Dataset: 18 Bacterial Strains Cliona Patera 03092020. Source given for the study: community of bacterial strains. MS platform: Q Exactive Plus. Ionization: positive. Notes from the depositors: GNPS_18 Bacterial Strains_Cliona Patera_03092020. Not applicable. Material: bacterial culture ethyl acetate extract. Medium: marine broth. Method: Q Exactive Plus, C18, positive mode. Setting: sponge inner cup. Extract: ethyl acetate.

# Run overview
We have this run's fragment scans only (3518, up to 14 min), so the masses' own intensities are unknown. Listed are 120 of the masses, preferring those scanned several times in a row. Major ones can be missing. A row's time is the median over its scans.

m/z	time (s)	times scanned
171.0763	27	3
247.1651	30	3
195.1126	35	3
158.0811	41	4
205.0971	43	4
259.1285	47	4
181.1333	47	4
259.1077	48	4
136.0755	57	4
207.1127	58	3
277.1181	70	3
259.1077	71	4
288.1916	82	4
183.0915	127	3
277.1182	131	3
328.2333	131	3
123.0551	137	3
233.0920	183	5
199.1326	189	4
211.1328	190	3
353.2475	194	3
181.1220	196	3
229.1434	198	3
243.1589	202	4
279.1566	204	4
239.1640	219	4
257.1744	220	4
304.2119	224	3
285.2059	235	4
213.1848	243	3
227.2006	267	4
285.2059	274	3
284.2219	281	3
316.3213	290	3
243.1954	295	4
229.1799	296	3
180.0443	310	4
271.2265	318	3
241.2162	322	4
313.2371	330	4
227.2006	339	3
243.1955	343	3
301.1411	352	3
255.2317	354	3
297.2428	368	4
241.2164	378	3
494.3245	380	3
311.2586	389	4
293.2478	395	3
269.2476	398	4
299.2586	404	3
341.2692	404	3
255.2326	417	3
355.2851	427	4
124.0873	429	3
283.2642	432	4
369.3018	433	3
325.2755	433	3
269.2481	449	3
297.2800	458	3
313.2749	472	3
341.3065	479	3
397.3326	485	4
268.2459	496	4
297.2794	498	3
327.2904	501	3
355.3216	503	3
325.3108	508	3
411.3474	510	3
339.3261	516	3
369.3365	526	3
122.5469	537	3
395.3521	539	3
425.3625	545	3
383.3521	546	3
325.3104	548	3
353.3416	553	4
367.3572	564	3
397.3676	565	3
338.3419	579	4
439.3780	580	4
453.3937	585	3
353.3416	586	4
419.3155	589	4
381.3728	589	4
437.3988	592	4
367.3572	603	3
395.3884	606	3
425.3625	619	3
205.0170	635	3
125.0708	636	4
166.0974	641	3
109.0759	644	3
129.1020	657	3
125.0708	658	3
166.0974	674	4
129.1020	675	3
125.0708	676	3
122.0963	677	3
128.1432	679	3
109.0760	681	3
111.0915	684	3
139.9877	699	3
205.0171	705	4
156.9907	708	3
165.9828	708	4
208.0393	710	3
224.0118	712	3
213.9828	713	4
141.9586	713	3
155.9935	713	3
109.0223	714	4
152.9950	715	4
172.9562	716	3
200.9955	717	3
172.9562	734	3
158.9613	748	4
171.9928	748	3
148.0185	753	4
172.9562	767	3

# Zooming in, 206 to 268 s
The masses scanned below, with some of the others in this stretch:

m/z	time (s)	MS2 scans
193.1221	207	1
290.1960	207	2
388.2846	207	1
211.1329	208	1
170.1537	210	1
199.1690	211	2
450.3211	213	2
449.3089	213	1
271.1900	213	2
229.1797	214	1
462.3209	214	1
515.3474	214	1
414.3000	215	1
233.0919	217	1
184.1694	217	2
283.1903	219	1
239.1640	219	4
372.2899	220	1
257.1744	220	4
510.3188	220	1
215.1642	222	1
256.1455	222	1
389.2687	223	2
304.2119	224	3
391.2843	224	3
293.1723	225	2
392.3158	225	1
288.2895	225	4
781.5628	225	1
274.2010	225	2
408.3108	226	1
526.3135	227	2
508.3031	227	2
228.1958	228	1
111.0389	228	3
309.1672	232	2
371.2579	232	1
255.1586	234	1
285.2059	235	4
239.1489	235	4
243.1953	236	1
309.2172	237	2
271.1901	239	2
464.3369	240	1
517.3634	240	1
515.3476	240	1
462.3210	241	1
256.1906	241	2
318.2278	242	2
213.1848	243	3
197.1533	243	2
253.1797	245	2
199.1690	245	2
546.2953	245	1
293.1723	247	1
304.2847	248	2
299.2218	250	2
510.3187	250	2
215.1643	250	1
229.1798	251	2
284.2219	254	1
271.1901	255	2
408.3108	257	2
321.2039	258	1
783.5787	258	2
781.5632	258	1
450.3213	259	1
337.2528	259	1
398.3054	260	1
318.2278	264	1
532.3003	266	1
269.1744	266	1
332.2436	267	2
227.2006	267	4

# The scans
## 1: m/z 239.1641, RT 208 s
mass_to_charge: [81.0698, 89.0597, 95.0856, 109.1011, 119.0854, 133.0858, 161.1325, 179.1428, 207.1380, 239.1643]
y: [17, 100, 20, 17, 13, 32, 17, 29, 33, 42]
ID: Fragment formulas: 207.1380 C13H19O2+, 179.1428 C12H19O+, 95.0856 C7H11+, 81.0698 C6H9+. Composition C14H23O3+; not identified further. Estimated probability 1.00.

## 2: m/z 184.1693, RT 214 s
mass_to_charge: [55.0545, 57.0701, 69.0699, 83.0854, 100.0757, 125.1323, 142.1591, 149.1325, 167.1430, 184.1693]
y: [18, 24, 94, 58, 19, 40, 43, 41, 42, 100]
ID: Fragments: 167.1430 C11H19O+, 142.1591 C9H20N+, 83.0854 C6H11+, 69.0699 C5H9+. Composition C11H22NO+; not identified further. Estimated probability 0.99.
Possible structures for C11H23NO2 [M+H-H2O]+ (probability): 3-hydroxyundecanamide, CCCCCCCCC(O)CC(N)=O: 23%; not listed: 77%

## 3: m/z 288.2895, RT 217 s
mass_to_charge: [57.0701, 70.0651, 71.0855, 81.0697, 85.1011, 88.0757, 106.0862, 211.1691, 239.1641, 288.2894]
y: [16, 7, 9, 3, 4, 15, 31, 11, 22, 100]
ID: Assigned product ions: 85.1011 C6H13+, 81.0697 C6H9+, 71.0855 C5H11+, 57.0701 C4H9+. Composition C17H38NO2+; not identified further. Estimated probability 0.99.

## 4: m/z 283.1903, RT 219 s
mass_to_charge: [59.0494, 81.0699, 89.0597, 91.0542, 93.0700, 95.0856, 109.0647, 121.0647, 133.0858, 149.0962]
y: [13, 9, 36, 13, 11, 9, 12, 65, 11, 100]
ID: Assigned ions: 149.0962 C10H13O+, 121.0647 C8H9O+, 109.0647 C7H9O+, 93.0700 C7H9+, 91.0542 C7H7+, 59.0494 C3H7O+. Ion C16H27O4+, likely [M+H]+ of C16H26O4; structure open. Estimated probability 0.92.

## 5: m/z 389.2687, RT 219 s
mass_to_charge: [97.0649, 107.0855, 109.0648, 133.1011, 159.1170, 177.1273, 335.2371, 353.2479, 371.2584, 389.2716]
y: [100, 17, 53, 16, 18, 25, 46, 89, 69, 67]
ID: Fragments: 371.2584 C24H35O3+, 353.2479 C24H33O2+, 109.0648 C7H9O+, 97.0649 C6H9O+. Formula only (level 4): C24H36O4, [M+H]+.

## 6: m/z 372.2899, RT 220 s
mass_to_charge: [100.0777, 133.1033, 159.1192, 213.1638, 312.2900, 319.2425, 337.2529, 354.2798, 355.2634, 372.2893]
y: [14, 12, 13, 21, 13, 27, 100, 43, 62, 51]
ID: Assigned product ions: 355.2634 C24H35O2+, 354.2798 C24H36NO+, 337.2529 C24H33O+. Composition C24H38NO2+; not identified further. Estimated probability 1.00.

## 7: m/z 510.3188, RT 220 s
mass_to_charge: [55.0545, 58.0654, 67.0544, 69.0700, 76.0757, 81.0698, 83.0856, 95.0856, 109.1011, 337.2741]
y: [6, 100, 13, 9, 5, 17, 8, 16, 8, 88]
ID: Formula candidates: C24H49NO8P+, score 0.85; C26H44N3O7+, score 0.09. If right, neutral C24H48NO8P, [M+H]+. Assuming C24H49NO8P+: fragment formulas: 337.2741 C21H37O3+, 58.0654 C3H8N+. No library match.

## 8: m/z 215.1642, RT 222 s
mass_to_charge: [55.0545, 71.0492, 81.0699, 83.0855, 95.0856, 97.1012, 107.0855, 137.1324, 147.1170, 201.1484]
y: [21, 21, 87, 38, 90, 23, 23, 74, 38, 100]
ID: Fragments: 201.1484 C11H21O3+, 137.1324 C10H17+, 95.0856 C7H11+, 81.0699 C6H9+. Ion C12H23O3+, likely [M+H]+ of C12H22O3; structure open. Estimated probability 0.98.

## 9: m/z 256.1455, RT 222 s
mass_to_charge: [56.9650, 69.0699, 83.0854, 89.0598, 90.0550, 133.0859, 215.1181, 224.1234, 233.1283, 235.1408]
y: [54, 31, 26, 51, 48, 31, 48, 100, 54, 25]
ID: Low-mass fragments fit 83.0854 C6H11+, 69.0699 C5H9+. No confident formula. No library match.

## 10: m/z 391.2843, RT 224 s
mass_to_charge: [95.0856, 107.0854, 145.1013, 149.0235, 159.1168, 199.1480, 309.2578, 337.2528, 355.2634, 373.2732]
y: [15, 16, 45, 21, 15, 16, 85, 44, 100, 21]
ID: Fragment formulas: 355.2634 C24H35O2+, 309.2578 C23H33+, 145.1013 C11H13+. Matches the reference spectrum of 12-Ketolithocholic acid. Formula C24H38O4, ion [M+H]+, structure CC(CCC(=O)O)C1CCC2C3CCC4CC(O)CCC4(C)C3CC(=O)C12C. Class: Lipids and lipid-like molecules > Steroids and steroid derivatives.

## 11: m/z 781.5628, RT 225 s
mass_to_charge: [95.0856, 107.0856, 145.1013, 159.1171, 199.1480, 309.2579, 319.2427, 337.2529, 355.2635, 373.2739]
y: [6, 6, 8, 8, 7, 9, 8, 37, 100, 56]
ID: Fragment formulas: 373.2739 C24H37O3+, 355.2635 C24H35O2+, 337.2529 C24H33O+, 309.2579 C23H33+. Composition C48H77O8+; not identified further. Estimated probability 1.00. Likely class: Steroids and steroid derivatives.

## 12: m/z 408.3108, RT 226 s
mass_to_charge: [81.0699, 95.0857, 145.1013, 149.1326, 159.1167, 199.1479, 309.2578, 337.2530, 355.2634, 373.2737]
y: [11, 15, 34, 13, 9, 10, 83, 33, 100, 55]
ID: Fragments: 373.2737 C24H37O3+, 355.2634 C24H35O2+, 309.2578 C23H33+, 145.1013 C11H13+. C24H38O4, [M+NH4]+: 12-Ketolithocholic acid or an isomer (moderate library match). CC(CCC(=O)O)C1CCC2C3CCC4CC(O)CCC4(C)C3CC(=O)C12C. Compound class: Steroids and steroid derivatives.

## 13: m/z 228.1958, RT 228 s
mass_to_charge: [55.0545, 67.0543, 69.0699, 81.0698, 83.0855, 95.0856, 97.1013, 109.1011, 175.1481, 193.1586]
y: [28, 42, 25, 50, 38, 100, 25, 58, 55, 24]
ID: Assigned ions: 175.1481 C13H19+, 109.1011 C8H13+, 95.0856 C7H11+, 83.0855 C6H11+, 81.0698 C6H9+, 67.0543 C5H7+. Composition C13H26NO2+; not identified further. Estimated probability 1.00. Likely class: Fatty Acyls.

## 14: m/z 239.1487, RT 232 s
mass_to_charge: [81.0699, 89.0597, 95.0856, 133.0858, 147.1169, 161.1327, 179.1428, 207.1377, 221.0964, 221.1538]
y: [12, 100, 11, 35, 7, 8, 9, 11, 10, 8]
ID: Fragment formulas: 133.0858 C6H13O3+, 89.0597 C4H9O2+, 81.0699 C6H9+. [M+H]+ of C10H22O6; best candidate, uncertain: pentaethylene glycol, OCCOCCOCCOCCOCCO. Estimated probability 0.51.
Possible structures for C10H22O6 [M+H]+ (probability): pentaethylene glycol, OCCOCCOCCOCCOCCO: 51%; 4-[2-[2-(2-hydroxyethoxy)ethoxy]ethoxy]butane-1,3-diol, OCCOCCOCCOCC(O)CCO: 3%; not listed: 46%

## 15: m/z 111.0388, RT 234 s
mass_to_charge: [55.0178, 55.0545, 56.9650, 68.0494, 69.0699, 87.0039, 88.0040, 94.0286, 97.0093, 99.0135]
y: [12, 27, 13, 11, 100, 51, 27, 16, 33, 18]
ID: No confident formula. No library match.

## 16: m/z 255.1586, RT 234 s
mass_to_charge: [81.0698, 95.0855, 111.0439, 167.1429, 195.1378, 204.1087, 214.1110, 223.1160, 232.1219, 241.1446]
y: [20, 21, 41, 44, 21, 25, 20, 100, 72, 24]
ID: Neutral losses: C2H4O2 to 195.1378. Composition C14H23O4+; not identified further. Possibly formed in the source. Estimated probability 0.97.

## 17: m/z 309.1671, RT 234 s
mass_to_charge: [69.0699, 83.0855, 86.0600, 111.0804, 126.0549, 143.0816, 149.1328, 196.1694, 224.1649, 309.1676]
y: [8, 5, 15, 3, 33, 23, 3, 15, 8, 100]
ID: Composition C15H26NaO5+; not identified further. Another ion of the same compound would help confirm this.

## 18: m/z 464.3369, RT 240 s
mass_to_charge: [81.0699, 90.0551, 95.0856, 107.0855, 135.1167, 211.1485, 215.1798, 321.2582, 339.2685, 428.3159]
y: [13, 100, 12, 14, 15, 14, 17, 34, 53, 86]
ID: Losses: H4O2 (two waters) to 428.3159. Neutral formula C27H45NO5 ([M+H]+); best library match Ala-DCA, SMILES CC(NC(=O)CCC(C)C1CCC2C3CCC4CC(O)CCC4(C)C3CC(O)C12C)C(=O)O. The isomer Alanine conjugated chenodeoxycholic acid (CC(NC(=O)CCC(C)C1CCC2C3C(O)CC4CC(O)CCC4(C)C3CCC12C)C(=O)O) fits about as well.

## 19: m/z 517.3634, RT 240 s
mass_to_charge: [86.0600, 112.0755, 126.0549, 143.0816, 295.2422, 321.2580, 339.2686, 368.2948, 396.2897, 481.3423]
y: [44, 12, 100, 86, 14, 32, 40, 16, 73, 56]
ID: Peaks explained: 481.3423 C30H45N2O3+, 396.2897 C26H38NO2+, 143.0816 C6H11N2O2+, 126.0549 C6H8NO2+. Ion formula probably C30H49N2O5+. Estimated probability 0.69.

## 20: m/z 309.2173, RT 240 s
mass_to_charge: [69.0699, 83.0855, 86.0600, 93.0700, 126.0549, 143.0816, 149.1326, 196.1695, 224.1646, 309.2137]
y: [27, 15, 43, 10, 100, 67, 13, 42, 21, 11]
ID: Assigned product ions: 143.0816 C6H11N2O2+, 126.0549 C6H8NO2+, 86.0600 C4H8NO+. Composition C17H29N2O3+; not identified further. Estimated probability 0.95. Likely class: Carboxylic acids and derivatives.

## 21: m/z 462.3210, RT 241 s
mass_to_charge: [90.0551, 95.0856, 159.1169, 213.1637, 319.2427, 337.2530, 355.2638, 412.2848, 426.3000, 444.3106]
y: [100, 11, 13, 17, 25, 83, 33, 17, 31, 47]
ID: Assigned product ions: 444.3106 C27H42NO4+, 355.2638 C24H35O2+, 337.2530 C24H33O+, 90.0551 C3H8NO2+. Ion C27H44NO5+, likely [M+H]+ of C27H43NO5; structure open. Estimated probability 0.80. Likely class: Steroids and steroid derivatives.

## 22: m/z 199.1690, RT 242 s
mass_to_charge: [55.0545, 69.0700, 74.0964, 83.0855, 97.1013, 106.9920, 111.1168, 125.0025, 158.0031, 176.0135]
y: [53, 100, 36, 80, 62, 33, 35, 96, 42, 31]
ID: Assigned product ions: 97.1013 C7H13+, 83.0855 C6H11+, 69.0700 C5H9+. Ion C12H23O2+, likely [M+H]+ of C12H22O2; structure open. Estimated probability 0.94.

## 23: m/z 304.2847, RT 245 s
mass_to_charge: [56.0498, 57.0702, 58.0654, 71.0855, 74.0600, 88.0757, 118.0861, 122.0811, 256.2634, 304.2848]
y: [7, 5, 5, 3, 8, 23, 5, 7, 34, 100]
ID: Fragment formulas: 256.2634 C16H34NO+, 88.0757 C4H10NO+, 74.0600 C3H8NO+. Composition C17H38NO3+; not identified further. Estimated probability 0.98. Likely class: Organonitrogen compounds.

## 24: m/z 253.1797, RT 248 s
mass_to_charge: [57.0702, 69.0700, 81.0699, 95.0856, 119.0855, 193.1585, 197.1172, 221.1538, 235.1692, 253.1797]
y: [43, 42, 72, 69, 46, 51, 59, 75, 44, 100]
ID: Fragments: 221.1538 C14H21O2+, 81.0699 C6H9+. Composition C15H25O3+; not identified further. Estimated probability 1.00.

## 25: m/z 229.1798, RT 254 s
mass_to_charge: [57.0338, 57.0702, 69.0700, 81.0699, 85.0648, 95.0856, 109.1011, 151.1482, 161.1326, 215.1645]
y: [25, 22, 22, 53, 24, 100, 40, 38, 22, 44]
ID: Fragments: 109.1011 C8H13+, 95.0856 C7H11+, 81.0699 C6H9+. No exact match. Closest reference: FA 18:1;O2 ([M+H-H2O]+ 297.2424), shifted by -68.0626 (-C5H8). That gives C13H25O3+. The link is tentative.

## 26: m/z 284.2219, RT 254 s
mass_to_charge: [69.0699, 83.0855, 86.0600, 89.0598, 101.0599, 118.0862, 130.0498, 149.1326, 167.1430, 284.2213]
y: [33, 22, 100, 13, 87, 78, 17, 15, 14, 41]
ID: Assigned ions: 118.0862 C5H12NO2+, 101.0599 C5H9O2+, 86.0600 C4H8NO+. Level 3: related to the [M+H]+ ion of Val-C10:0, CCCCCCCCCC(=O)NC(C(=O)O)C(C)C, with +C (+12.0000 Da). So [M+H]+ of C16H29NO3. The link is tentative.

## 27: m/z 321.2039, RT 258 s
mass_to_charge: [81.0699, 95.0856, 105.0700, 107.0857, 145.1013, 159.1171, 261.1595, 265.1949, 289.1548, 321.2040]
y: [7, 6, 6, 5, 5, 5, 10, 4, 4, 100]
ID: Ion C17H30NaO4+, likely [M+Na]+ of C17H30O4; structure open. Another ion of the same compound would help confirm this. Estimated probability 0.82.

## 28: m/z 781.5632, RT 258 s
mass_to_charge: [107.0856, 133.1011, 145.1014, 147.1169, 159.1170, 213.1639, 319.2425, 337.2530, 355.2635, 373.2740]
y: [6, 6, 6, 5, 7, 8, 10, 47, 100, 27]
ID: Fragment formulas: 373.2740 C24H37O3+, 355.2635 C24H35O2+, 337.2530 C24H33O+. Composition C48H77O8+; not identified further. Estimated probability 1.00.

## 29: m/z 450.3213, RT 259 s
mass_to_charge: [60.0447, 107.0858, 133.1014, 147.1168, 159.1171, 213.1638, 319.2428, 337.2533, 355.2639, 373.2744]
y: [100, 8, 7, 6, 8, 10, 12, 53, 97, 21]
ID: Assigned product ions: 373.2744 C24H37O3+, 355.2639 C24H35O2+, 337.2533 C24H33O+, 319.2428 C24H31+. Ion formula probably C26H44NO5+. Estimated probability 0.78. Likely class: Steroids and steroid derivatives.

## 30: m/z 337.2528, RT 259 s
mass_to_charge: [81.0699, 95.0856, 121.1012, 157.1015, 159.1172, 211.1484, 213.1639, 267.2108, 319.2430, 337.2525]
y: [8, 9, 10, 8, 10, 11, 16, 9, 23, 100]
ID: Peaks explained: 319.2430 C24H31+, 267.2108 C20H27+, 213.1639 C16H21+, 211.1484 C16H19+, 159.1172 C12H15+, 121.1012 C9H13+. Composition C24H33O+; not identified further. Estimated probability 0.99.

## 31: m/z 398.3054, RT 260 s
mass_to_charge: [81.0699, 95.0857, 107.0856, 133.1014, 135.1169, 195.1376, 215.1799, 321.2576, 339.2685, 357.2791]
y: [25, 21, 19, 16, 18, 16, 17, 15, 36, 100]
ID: Fragment formulas: 357.2791 C24H37O2+, 339.2685 C24H35O+, 81.0699 C6H9+. Ion formula probably C26H40NO2+. Estimated probability 0.65.

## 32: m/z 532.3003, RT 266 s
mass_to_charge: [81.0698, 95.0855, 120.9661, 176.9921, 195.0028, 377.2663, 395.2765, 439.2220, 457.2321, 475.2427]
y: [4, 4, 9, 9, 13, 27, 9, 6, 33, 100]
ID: Fragments: 475.2427 C21H41NaO8P+, 457.2321 C21H39NaO7P+, 377.2663 C21H38NaO4+, 195.0028 C3H9NaO6P+. Ion C24H48NNaO8P+, likely [M+Na]+ of C24H48NO8P; structure open. Estimated probability 0.99.
Possible structures for C24H48NO8P [M+Na]+ (probability): CCCCCCC(O)CC=CCCCCCCCC(=O)OCC(O)COP(=O)(O)OCCNC (in silico): 18%; not listed: 82%

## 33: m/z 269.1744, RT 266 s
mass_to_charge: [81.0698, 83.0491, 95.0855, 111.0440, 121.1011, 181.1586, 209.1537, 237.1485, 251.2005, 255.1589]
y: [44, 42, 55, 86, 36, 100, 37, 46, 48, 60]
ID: Assigned ions: 255.1589 C14H23O4+, 181.1586 C12H21O+, 111.0440 C6H7O2+, 95.0855 C7H11+. Composition C15H25O4+; not identified further. Estimated probability 1.00.

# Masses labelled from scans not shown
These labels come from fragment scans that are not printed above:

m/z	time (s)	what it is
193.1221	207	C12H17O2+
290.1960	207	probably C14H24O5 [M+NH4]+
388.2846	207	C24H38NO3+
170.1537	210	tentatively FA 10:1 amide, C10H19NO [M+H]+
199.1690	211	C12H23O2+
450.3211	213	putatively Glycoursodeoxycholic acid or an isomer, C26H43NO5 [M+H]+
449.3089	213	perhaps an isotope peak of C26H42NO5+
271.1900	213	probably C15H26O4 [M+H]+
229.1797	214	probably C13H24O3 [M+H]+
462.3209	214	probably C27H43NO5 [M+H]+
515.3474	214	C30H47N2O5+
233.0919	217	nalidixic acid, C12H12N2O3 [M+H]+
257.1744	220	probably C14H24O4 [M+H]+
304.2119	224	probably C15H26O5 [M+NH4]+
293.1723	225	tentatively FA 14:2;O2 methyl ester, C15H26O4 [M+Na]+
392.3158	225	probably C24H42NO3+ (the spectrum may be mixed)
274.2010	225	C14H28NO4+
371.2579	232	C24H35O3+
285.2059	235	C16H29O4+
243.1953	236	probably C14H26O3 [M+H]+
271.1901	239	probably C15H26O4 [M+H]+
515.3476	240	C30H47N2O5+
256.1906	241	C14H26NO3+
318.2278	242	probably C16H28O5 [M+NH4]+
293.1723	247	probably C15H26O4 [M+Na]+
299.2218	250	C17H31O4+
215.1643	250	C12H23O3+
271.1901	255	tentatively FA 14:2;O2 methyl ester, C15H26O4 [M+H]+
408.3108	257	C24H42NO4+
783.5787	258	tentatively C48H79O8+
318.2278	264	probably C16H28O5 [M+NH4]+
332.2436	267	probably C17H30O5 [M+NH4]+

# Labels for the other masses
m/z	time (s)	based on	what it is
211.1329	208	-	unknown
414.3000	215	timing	probably [M+H-2H2O]+ of the molecule that gives 450.3211 (putatively Glycoursodeoxycholic acid or an isomer)
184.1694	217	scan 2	C11H22NO+
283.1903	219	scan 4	probably C16H26O4 [M+H]+
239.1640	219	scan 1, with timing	probably [M+H-H2O]+ of the molecule that gives 257.1744 (C14H24O4)
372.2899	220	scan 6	C24H38NO2+
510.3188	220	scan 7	unknown
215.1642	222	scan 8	probably C12H22O3 [M+H]+
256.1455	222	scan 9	unknown
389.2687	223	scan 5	probably C24H36O4 [M+H]+
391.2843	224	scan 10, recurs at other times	putatively 12-Ketolithocholic acid, C24H38O4 [M+H]+ (perhaps background, or a peak's tail)
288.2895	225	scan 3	C17H38NO2+
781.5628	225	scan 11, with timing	probably [2M+H]+ of the molecule that gives 408.3108 (tentatively 12-Ketolithocholic acid or an isomer)
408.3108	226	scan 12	tentatively 12-Ketolithocholic acid or an isomer, C24H38O4 [M+NH4]+
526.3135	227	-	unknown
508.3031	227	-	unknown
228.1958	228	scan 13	C13H26NO2+
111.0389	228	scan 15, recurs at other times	unknown (perhaps background, or a peak's tail)
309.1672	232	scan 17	probably C15H26NaO5+
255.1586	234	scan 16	probably C14H23O4+
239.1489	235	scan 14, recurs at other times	tentatively pentaethylene glycol, C10H22O6 [M+H]+, usually a lab contaminant (perhaps background, or a peak's tail)
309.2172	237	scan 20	C17H29N2O3+
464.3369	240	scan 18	putatively Ala-DCA or an isomer, C27H45NO5 [M+H]+
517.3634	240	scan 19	tentatively C30H49N2O5+
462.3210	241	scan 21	probably C27H43NO5 [M+H]+
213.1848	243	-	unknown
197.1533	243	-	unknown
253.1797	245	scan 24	C15H25O3+
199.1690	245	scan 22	probably C12H22O2 [M+H]+
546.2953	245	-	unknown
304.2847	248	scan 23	C17H38NO3+
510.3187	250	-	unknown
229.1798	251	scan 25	C13H25O3+
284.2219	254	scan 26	probably C16H29NO3 [M+H]+
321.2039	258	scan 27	probably C17H30O4 [M+Na]+
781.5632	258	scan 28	C48H77O8+
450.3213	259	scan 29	tentatively C26H44NO5+
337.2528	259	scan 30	C24H33O+
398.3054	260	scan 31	tentatively C26H40NO2+
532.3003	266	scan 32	probably C24H48NO8P [M+Na]+
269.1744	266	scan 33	C15H25O4+
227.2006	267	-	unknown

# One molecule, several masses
- At 213 s, 2 masses probably come from one molecule, putatively Glycoursodeoxycholic acid or an isomer (C26H43NO5): 450.3211 [M+H]+ and 414.3000 [M+H-2H2O]+.
- At 220 s, 2 masses probably come from one molecule, C14H24O4: 257.1744 [M+H]+ and 239.1640 [M+H-H2O]+.
- At 226 s, 2 masses probably come from one molecule, tentatively 12-Ketolithocholic acid or an isomer (C24H38O4): 408.3108 [M+NH4]+ and 781.5628 [2M+H]+.